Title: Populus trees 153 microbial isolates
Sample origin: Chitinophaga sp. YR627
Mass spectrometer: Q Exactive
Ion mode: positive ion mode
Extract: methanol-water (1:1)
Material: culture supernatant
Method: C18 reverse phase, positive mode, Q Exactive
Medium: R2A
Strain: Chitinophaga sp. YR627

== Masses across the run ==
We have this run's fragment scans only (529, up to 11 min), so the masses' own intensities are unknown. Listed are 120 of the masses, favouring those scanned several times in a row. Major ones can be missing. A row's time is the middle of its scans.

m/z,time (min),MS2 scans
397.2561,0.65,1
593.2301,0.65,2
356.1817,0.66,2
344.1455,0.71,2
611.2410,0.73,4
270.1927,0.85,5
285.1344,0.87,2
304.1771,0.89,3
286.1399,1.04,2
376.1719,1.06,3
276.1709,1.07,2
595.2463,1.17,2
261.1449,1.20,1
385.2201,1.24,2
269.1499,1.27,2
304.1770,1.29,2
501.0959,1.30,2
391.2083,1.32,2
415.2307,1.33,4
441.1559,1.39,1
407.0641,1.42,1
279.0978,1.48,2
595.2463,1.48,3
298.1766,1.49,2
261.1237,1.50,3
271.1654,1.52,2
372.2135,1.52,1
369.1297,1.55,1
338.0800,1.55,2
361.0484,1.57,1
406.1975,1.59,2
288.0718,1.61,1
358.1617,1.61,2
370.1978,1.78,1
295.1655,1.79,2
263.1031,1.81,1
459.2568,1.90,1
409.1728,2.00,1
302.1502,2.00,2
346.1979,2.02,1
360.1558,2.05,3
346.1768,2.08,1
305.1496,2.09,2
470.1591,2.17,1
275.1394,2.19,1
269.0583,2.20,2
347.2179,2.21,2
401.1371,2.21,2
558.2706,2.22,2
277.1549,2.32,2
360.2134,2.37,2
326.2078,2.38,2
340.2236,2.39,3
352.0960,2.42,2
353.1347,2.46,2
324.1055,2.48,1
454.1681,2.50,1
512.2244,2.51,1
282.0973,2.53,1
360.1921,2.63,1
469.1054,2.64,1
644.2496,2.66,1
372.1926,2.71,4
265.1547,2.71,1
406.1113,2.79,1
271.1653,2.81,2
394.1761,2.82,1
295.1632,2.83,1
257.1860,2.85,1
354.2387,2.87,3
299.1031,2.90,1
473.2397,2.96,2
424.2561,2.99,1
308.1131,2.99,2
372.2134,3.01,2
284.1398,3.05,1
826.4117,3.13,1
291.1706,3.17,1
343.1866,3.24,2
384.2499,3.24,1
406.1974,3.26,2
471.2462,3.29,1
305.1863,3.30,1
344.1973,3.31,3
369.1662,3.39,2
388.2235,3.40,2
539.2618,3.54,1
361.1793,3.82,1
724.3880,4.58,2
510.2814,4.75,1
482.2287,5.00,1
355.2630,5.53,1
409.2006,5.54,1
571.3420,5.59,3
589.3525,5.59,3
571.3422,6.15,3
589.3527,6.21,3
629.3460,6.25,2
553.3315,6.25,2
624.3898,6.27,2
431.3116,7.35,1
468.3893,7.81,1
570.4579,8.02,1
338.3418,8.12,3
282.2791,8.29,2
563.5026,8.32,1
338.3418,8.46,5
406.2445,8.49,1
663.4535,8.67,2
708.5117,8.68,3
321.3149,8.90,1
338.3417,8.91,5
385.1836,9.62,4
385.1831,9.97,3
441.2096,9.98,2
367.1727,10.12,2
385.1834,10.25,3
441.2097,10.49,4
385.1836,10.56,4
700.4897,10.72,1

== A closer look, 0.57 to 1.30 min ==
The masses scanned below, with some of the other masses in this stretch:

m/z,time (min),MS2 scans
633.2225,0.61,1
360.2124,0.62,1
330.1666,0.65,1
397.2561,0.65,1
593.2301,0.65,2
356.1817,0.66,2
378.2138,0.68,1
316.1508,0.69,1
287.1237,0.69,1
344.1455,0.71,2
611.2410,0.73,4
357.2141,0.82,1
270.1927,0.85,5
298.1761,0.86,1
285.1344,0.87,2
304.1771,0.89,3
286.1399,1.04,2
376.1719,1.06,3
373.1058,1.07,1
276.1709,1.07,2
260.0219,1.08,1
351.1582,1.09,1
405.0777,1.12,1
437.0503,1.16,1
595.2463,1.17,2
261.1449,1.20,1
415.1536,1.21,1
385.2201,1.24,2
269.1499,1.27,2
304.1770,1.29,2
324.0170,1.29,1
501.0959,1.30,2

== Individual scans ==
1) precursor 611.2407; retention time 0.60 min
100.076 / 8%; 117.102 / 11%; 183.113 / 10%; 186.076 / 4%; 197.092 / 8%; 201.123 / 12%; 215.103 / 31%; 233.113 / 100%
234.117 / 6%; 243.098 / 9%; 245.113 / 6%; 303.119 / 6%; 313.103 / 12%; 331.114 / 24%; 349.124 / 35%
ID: Low-mass fragments fit 117.102 C5H13N2O+, 100.076 C5H10NO+. Ranked ion formulas (unconfirmed): C23H39N4O15+, score 0.49. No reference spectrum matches.

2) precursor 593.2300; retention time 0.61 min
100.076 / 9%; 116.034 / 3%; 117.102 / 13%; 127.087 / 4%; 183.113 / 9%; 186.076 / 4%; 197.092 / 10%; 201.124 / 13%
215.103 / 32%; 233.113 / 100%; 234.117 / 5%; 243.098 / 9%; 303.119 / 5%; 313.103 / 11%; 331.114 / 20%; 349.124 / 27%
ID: Low-mass fragments fit 117.102 C5H13N2O+, 100.076 C5H10NO+. Ranked ion formulas (unconfirmed): C23H37N4O14+, score 0.41. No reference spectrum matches.

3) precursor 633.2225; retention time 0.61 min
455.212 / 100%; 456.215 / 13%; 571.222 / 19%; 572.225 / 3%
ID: Ranked ion formulas (unconfirmed): C29H37N4O10S+, score 0.22. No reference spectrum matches.

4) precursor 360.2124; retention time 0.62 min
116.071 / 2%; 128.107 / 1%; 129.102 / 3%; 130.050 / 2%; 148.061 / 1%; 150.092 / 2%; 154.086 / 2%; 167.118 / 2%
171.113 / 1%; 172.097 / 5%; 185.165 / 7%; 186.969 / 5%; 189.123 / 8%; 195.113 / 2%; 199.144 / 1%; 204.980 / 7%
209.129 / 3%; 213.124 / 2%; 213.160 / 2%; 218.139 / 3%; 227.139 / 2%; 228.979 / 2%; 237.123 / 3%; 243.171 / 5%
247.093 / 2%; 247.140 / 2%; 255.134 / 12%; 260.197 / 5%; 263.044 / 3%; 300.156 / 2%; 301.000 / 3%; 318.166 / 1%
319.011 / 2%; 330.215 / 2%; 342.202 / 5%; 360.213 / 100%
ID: The ion is C16H30N3O6+.
Peaks:
116.071 C5H10NO2+
128.107 C7H14NO+
129.102 C6H13N2O+
130.050 C5H8NO3+
148.061 C5H10NO4+
150.092 C9H12NO+
154.086 C8H12NO2+
167.118 C9H15N2O+ loss of C7H15NO5
171.113 C8H15N2O2+ loss of C8H15NO4
172.097 C8H14NO3+ loss of C8H16N2O3
185.165 C10H21N2O+ loss of C6H9NO5
189.123 C8H17N2O3+ loss of C8H13NO3
195.113 C10H15N2O2+ loss of C6H15NO4
199.144 C10H19N2O2+ loss of C6H11NO4
209.129 C11H17N2O2+ loss of C5H13NO4
213.124 C10H17N2O3+ loss of C6H13NO3
213.160 C11H21N2O2+ loss of C5H9NO4
218.139 C10H20NO4+ loss of C6H10N2O2
227.139 C11H19N2O3+ loss of C5H11NO3
243.171 C12H23N2O3+ loss of C4H7NO3
247.093 C9H15N2O6+ loss of C7H15N
255.134 C12H19N2O4+ loss of C4H11NO2
260.197 C12H26N3O3+ loss of C4H4O3
300.156 C13H22N3O5+ loss of C3H8O
318.166 C13H24N3O6+ loss of C3H6
342.202 C16H28N3O5+ loss of H2O
360.213 C16H30N3O6+ precursor

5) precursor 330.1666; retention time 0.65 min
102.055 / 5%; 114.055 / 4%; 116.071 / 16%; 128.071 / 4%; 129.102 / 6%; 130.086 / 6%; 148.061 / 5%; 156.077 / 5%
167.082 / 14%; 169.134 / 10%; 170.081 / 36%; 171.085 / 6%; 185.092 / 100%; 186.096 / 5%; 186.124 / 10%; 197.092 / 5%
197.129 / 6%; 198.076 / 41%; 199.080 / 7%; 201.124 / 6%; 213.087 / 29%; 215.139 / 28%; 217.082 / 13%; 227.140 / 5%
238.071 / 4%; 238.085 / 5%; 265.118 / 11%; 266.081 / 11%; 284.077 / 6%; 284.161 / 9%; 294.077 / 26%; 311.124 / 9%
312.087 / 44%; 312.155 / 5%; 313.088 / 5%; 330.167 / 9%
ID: Low-mass fragments fit 170.081 C8H12NO3+, 169.134 C9H17N2O+, 167.082 C8H11N2O2+, 156.077 C6H10N3O2+, 130.086 C6H12NO2+, 129.102 C6H13N2O+, 116.071 C5H10NO2+. No confident formula. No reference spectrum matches.

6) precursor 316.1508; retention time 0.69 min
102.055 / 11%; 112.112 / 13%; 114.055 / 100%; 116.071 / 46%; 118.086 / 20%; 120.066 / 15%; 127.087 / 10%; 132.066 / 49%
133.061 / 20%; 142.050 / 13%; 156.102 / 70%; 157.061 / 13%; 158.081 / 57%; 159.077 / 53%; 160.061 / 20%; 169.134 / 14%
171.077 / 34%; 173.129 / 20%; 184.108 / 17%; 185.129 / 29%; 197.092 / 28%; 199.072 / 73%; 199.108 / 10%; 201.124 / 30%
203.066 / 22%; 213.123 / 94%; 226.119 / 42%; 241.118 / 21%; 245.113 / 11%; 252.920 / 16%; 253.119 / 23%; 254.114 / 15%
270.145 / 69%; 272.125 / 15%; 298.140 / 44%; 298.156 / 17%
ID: Likely formula C13H21N3O6 ([M+H]+, ion C13H22N3O6+).
Peaks:
102.055 C4H8NO2+
112.112 C7H14N+
114.055 C5H8NO2+
116.071 C5H10NO2+
118.086 C5H12NO2+ loss of C8H10N2O4
120.066 C4H10NO3+ loss of C9H12N2O3
127.087 C6H11N2O+ loss of C7H11NO5
132.066 C5H10NO3+ loss of C8H12N2O3
133.061 C4H9N2O3+ loss of C9H13NO3
142.050 C6H8NO3+ loss of C7H14N2O3
156.102 C8H14NO2+ loss of C5H8N2O4
157.061 C6H9N2O3+ loss of C7H13NO3
158.081 C7H12NO3+ loss of C6H10N2O3
159.077 C6H11N2O3+ loss of C7H11NO3
160.061 C6H10NO4+ loss of C7H12N2O2
169.134 C9H17N2O+ loss of C4H5NO5
171.077 C7H11N2O3+ loss of C6H11NO3
173.129 C8H17N2O2+ loss of C5H5NO4
184.108 C8H14N3O2+ loss of C5H8O4
185.129 C9H17N2O2+ loss of C4H5NO4
197.092 C9H13N2O3+ loss of C4H9NO3
199.072 C8H11N2O4+ loss of C5H11NO2
199.108 C9H15N2O3+ loss of C4H7NO3
201.124 C9H17N2O3+ loss of C4H5NO3
203.066 C7H11N2O5+ loss of C6H11NO
213.123 C10H17N2O3+ loss of C3H5NO3
226.119 C10H16N3O3+ loss of C3H6O3
241.118 C11H17N2O4+ loss of C2H5NO2
245.113 C10H17N2O5+ loss of C3H5NO
253.119 C12H17N2O4+ loss of CH5NO2
254.114 C11H16N3O4+ loss of C2H6O2
270.145 C12H20N3O4+ loss of CH2O2
272.125 C11H18N3O5+ loss of C2H4O
298.140 C13H20N3O5+ loss of H2O

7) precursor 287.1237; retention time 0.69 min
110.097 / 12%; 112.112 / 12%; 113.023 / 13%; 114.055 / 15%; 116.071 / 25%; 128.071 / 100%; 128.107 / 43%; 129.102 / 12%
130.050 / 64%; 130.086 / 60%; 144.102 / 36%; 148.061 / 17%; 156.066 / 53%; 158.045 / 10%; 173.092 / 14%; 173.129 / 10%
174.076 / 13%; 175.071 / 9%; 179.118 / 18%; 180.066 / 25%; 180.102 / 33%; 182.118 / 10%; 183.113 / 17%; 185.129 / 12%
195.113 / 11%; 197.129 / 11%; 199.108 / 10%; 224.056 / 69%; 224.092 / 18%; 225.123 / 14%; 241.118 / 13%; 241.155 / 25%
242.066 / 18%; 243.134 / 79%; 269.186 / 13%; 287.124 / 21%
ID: The ion is C12H19N2O6+. Likely class: Carboxylic acids and derivatives.
Peaks:
110.097 C7H12N+ loss of C5H7NO6
112.112 C7H14N+ loss of C5H5NO6
113.023 C5H5O3+ loss of C7H14N2O3
114.055 C5H8NO2+ loss of C7H11NO4
116.071 C5H10NO2+ loss of C7H9NO4
128.071 C6H10NO2+ loss of C6H9NO4
128.107 C7H14NO+ loss of C5H5NO5
129.102 C6H13N2O+ loss of C6H6O5
130.050 C5H8NO3+ loss of C7H11NO3
130.086 C6H12NO2+ loss of C6H7NO4
144.102 C7H14NO2+ loss of C5H5NO4
148.061 C5H10NO4+ loss of C7H9NO2
156.066 C7H10NO3+ loss of C5H9NO3
158.045 C6H8NO4+ loss of C6H11NO2
173.092 C7H13N2O3+ loss of C5H6O3
173.129 C8H17N2O2+ loss of C4H2O4
174.076 C7H12NO4+ loss of C5H7NO2
175.071 C6H11N2O4+ loss of C6H8O2
179.118 C10H15N2O+ loss of C2H4O5
180.066 C9H10NO3+ loss of C3H9NO3
180.102 C10H14NO2+ loss of C2H5NO4
182.118 C10H16NO2+ loss of C2H3NO4
183.113 C9H15N2O2+ loss of C3H4O4
185.129 C9H17N2O2+ loss of C3H2O4
195.113 C10H15N2O2+ loss of C2H4O4
197.129 C10H17N2O2+ loss of C2H2O4
199.108 C9H15N2O3+ loss of C3H4O3
224.056 C10H10NO5+
224.092 C11H14NO4+ loss of CH5NO2
225.123 C11H17N2O3+ loss of CH2O3
241.118 C11H17N2O4+ loss of CH2O2
242.066 C10H12NO6+ loss of C2H7N
243.134 C11H19N2O4+ loss of CO2
287.124 C12H19N2O6+ precursor

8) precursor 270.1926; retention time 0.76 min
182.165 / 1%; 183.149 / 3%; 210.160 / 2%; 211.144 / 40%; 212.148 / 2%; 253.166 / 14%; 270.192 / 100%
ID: Likely formula C12H23N5O2 ([M+H]+, ion C12H24N5O2+). Likely class: Carboxylic acids and derivatives.
Peaks:
183.149 C10H19N2O+ loss of C2H5N3O
210.160 C11H20N3O+ loss of CH4N2O
211.144 C11H19N2O2+ loss of CH5N3
253.166 C12H21N4O2+ loss of NH3
270.192 C12H24N5O2+ precursor
Chance of each structure for C12H23N5O2 [M+H]+:
cyclo(L-Leu-Arg), CC(C)CC1NC(=O)C(CCCNC(=N)N)NC1=O (0.43)
CCC(C)C1NC(=O)C(CCCNC(=N)N)NC1=O (in silico) (0.04)
other (0.53)

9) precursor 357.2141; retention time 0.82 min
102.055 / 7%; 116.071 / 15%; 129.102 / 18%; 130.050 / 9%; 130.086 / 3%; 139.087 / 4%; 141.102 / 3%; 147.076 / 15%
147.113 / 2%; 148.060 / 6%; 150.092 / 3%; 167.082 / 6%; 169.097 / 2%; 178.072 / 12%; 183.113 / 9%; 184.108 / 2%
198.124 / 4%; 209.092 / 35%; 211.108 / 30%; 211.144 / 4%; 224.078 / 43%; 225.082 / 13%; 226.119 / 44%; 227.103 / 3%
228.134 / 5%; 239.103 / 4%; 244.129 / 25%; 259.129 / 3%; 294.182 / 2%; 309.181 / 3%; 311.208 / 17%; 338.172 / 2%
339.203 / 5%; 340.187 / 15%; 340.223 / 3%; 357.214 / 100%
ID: Ion formula probably C16H29N4O5+. This scan alone may not settle the call.
Peaks:
102.055 C4H8NO2+
116.071 C5H10NO2+
129.102 C6H13N2O+
130.050 C5H8NO3+
130.086 C6H12NO2+
139.087 C7H11N2O+
141.102 C7H13N2O+
147.076 C5H11N2O3+
147.113 C6H15N2O2+
148.060 C5H10NO4+
150.092 C9H12NO+
167.082 C8H11N2O2+ loss of C8H18N2O3
169.097 C8H13N2O2+ loss of C8H16N2O3
183.113 C9H15N2O2+ loss of C7H14N2O3
184.108 C8H14N3O2+ loss of C8H15NO3
198.124 C9H16N3O2+ loss of C7H13NO3
209.092 C10H13N2O3+ loss of C6H16N2O2
211.108 C10H15N2O3+ loss of C6H14N2O2
211.144 C11H19N2O2+ loss of C5H10N2O3
226.119 C10H16N3O3+ loss of C6H13NO2
227.103 C10H15N2O4+ loss of C6H14N2O
228.134 C10H18N3O3+ loss of C6H11NO2
239.103 C11H15N2O4+ loss of C5H14N2O
244.129 C10H18N3O4+ loss of C6H11NO
259.129 C11H19N2O5+ loss of C5H10N2
294.182 C15H24N3O3+ loss of CH5NO2
311.208 C15H27N4O3+ loss of CH2O2
339.203 C16H27N4O4+ loss of H2O
340.187 C16H26N3O5+ loss of NH3
357.214 C16H29N4O5+ precursor

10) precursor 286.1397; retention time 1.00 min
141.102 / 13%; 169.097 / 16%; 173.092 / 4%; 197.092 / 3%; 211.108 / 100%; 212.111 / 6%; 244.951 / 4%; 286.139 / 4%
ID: Likely formula C12H19N3O5 ([M+H]+, ion C12H20N3O5+).
Peaks:
141.102 C7H13N2O+ loss of C5H7NO4
169.097 C8H13N2O2+ loss of C4H7NO3
211.108 C10H15N2O3+ loss of C2H5NO2
286.139 C12H20N3O5+ precursor

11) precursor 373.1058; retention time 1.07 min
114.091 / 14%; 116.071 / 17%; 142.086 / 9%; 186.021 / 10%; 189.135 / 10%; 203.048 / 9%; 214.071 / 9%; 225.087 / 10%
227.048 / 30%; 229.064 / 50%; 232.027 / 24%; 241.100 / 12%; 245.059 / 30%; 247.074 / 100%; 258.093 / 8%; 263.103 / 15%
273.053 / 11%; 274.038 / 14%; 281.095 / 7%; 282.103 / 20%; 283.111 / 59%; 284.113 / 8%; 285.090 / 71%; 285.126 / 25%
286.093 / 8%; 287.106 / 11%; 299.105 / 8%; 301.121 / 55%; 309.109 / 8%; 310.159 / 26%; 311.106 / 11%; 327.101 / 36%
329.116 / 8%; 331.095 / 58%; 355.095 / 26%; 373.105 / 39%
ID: Precursor loses H2O to 355.095, C2H2O to 331.095, CH2O2 to 327.101, C6H10O4 to 227.048. Ranked ion formulas (unconfirmed): C15H21N2O7S+, score 0.51. The first would be C15H20N2O7S as [M+H]+. If C15H21N2O7S+: fragment formulas: 355.095 C15H19N2O6S+, 331.095 C13H19N2O6S+, 327.101 C14H19N2O5S+, 311.106 C14H19N2O4S+, 309.109 C14H17N2O6+, 301.121 C13H21N2O4S+, 299.105 C13H19N2O4S+, 287.106 C12H19N2O4S+, 285.090 C12H17N2O4S+, 283.111 C13H19N2O3S+, 281.095 C13H17N2O3S+, 274.038 C10H12NO6S+, 263.103 C13H15N2O4+, 247.074 C9H15N2O4S+, 245.059 C9H13N2O4S+, 241.100 C11H17N2O2S+, 232.027 C8H10NO5S+, 229.064 C9H13N2O3S+, 227.048 C9H11N2O3S+, 225.087 C10H13N2O4+, 214.071 C9H12NO5+, 203.048 C7H11N2O3S+, 142.086 C7H12NO2+, 116.071 C5H10NO2+, 114.091 C6H12NO+. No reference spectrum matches.

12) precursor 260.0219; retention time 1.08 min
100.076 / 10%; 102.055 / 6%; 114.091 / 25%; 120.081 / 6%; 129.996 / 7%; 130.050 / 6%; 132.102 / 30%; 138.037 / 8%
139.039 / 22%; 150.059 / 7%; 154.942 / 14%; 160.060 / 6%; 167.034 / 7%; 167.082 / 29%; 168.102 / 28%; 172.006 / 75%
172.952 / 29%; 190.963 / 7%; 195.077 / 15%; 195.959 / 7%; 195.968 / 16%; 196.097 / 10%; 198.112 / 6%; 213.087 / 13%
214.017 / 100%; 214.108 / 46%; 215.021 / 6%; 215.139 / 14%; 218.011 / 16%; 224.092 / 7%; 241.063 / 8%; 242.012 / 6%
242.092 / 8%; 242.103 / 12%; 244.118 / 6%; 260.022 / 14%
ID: Ion formula probably C9H10NO6S+.

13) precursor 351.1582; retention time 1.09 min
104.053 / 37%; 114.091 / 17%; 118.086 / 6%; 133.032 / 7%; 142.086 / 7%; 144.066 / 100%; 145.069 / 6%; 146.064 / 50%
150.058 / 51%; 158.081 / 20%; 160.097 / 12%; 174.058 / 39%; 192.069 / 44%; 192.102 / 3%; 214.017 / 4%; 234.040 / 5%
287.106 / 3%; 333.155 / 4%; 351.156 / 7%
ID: Low-mass fragments fit 160.097 C7H14NO3+, 158.081 C7H12NO3+, 144.066 C6H10NO3+, 142.086 C7H12NO2+, 118.086 C5H12NO2+, 114.091 C6H12NO+. Ranked ion formulas (unconfirmed): C14H27N2O6S+, score 0.48. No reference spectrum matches.

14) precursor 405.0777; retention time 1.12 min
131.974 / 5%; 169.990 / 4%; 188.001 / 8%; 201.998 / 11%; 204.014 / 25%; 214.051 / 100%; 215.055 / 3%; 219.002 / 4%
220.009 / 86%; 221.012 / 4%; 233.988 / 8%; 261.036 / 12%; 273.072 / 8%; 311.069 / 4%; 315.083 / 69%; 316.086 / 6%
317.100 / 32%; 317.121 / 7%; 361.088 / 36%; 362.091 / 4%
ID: Precursor loses CO2 to 361.088, C8H13NO5 to 201.998. No confident formula. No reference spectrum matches.

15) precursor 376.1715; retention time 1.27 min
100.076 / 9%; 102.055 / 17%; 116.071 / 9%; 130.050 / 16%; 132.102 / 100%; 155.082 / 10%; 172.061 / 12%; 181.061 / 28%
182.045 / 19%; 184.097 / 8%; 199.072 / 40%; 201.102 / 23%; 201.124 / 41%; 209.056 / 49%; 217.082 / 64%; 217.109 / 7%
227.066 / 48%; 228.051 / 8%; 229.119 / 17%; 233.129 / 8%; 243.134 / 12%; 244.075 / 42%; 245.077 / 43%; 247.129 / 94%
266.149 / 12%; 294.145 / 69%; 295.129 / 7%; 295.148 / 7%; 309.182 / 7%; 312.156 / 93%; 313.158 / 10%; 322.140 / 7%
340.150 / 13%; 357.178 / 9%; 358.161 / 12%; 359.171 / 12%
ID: Likely formula C15H25N3O8 ([M+H]+, ion C15H26N3O8+). Likely class: Polypeptides.
Peaks:
100.076 C5H10NO+
102.055 C4H8NO2+
116.071 C5H10NO2+
130.050 C5H8NO3+
132.102 C6H14NO2+
155.082 C7H11N2O2+
172.061 C7H10NO4+
181.061 C8H9N2O3+ loss of C7H17NO5
182.045 C8H8NO4+ loss of C7H18N2O4
184.097 C9H14NO3+ loss of C6H12N2O5
199.072 C8H11N2O4+ loss of C7H15NO4
201.102 C12H13N2O+
201.124 C9H17N2O3+ loss of C6H9NO5
217.082 C8H13N2O5+ loss of C7H13NO3
227.066 C9H11N2O5+ loss of C6H15NO3
228.051 C9H10NO6+ loss of C6H16N2O2
229.119 C10H17N2O4+ loss of C5H9NO4
233.129 C13H17N2O2+
243.134 C11H19N2O4+ loss of C4H7NO4
245.077 C9H13N2O6+ loss of C6H13NO2
247.129 C10H19N2O5+ loss of C5H7NO3
266.149 C13H20N3O3+ loss of C2H6O5
294.145 C14H20N3O4+
295.129 C14H19N2O5+
312.156 C14H22N3O5+ loss of CH2O2 + H2O
322.140 C15H20N3O5+ loss of 3 H2O
340.150 C15H22N3O6+ loss of 2 H2O
358.161 C15H24N3O7+ loss of H2O

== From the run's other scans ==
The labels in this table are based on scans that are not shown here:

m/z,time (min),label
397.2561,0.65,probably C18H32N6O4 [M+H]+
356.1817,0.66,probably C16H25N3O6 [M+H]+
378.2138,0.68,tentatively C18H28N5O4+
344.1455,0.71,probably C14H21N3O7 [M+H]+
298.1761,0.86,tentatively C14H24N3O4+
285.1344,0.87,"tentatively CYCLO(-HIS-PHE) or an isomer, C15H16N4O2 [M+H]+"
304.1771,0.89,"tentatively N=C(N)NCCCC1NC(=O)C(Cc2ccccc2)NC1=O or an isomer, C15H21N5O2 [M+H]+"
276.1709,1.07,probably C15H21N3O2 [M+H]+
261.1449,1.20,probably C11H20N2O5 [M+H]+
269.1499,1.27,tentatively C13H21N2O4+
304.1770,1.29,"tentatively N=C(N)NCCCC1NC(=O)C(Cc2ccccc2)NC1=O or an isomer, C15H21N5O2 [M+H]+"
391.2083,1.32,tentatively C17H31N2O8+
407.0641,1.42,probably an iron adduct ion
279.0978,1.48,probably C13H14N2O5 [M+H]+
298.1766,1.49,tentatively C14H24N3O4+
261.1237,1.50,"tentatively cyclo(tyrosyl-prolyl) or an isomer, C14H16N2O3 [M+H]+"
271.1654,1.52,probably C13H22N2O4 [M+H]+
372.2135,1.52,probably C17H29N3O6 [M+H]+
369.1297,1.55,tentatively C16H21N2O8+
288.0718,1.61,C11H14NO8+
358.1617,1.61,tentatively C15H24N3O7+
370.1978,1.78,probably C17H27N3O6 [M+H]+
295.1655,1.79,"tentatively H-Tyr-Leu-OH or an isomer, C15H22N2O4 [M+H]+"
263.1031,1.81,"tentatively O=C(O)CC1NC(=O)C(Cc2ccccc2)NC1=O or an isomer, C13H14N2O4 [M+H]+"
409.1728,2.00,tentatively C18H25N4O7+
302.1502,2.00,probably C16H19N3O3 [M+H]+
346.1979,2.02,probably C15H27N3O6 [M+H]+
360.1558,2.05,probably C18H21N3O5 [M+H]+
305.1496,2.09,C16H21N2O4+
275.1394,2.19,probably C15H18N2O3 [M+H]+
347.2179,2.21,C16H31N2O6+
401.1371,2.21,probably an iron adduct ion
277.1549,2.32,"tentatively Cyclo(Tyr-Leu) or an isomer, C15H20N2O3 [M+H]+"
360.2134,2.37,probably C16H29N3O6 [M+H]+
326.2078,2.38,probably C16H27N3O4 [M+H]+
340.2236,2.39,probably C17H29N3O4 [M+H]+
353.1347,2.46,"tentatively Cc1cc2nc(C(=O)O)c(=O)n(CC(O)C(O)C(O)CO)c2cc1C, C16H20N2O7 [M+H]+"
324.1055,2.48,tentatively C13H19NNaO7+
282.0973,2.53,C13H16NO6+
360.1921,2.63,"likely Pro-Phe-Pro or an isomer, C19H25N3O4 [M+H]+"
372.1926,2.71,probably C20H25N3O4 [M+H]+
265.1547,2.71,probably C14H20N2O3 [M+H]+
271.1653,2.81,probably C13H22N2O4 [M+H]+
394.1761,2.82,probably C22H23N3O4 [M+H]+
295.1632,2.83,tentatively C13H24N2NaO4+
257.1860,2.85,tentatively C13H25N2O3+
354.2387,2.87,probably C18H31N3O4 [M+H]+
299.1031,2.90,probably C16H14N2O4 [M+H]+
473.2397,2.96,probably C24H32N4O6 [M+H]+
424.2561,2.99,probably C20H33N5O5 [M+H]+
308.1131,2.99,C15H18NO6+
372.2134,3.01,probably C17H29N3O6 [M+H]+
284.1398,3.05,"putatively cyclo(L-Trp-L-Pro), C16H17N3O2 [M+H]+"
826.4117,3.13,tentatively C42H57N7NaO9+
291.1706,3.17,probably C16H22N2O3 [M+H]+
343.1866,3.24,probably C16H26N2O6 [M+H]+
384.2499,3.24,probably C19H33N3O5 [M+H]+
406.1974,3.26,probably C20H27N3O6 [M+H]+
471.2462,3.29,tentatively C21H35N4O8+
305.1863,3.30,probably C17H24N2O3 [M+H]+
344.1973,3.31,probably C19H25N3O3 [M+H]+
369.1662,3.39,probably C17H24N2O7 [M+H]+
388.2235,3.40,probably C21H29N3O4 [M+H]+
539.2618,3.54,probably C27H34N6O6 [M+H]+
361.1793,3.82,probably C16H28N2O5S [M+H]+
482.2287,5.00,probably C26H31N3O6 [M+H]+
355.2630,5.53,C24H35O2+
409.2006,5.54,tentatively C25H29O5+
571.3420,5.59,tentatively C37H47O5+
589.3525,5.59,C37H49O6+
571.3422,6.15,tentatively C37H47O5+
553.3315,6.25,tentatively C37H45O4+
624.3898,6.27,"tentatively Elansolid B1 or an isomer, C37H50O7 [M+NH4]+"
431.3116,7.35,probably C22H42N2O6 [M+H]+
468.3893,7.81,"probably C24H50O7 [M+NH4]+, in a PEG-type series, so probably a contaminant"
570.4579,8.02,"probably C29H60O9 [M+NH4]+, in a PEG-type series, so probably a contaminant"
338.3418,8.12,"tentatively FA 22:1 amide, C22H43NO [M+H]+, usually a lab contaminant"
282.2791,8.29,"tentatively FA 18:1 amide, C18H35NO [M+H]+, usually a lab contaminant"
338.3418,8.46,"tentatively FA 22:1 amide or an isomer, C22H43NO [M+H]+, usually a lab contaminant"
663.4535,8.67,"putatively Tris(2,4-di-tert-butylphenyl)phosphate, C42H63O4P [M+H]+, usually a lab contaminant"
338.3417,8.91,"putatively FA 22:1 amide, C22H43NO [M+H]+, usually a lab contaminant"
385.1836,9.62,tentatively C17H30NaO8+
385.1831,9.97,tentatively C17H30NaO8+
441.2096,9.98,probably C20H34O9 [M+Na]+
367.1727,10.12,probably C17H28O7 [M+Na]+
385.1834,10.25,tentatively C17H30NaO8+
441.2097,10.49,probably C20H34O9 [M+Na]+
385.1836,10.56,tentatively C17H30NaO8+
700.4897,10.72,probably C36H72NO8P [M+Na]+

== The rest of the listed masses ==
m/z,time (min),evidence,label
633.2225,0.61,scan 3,unknown
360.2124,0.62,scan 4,C16H30N3O6+
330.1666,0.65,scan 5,unknown
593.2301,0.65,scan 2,unknown
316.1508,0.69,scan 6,probably C13H21N3O6 [M+H]+
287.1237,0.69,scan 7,C12H19N2O6+
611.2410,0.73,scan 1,unknown
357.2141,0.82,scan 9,tentatively C16H29N4O5+
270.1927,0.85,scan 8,probably C12H23N5O2 [M+H]+
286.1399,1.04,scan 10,probably C12H19N3O5 [M+H]+
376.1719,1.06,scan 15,probably C15H25N3O8 [M+H]+
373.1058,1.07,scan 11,unknown
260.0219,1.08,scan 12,tentatively C9H10NO6S+
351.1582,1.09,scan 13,unknown
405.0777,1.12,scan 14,unknown
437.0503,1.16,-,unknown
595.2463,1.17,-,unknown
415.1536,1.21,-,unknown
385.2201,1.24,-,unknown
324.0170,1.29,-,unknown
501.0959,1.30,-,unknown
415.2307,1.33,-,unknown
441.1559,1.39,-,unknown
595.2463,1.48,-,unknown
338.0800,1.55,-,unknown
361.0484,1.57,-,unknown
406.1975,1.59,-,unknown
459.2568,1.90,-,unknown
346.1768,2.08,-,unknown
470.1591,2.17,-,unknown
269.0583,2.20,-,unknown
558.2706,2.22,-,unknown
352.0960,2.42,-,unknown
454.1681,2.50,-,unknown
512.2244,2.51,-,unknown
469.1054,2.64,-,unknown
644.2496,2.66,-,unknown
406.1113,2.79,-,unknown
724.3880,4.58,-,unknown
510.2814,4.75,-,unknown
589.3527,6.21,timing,probably [M+H-H2O]+ of the molecule that gives 624.3898 (tentatively Elansolid B1 or an isomer)
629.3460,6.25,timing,probably [M+Na]+ of the molecule that gives 624.3898 (tentatively Elansolid B1 or an isomer)
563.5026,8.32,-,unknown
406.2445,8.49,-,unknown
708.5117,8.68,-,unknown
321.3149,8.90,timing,"probably [M+H-NH3]+ of the molecule that gives 338.3417 (putatively FA 22:1 amide), usually a lab contaminant"

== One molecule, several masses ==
- At 6.27 min, 3 masses probably come from one molecule, tentatively Elansolid B1 or an isomer (C37H50O7): 624.3898 [M+NH4]+, 629.3460 [M+Na]+ and 589.3527 [M+H-H2O]+.
- At 8.91 min, 2 masses probably come from one molecule, putatively FA 22:1 amide (C22H43NO), usually a lab contaminant: 338.3417 [M+H]+ and 321.3149 [M+H-NH3]+.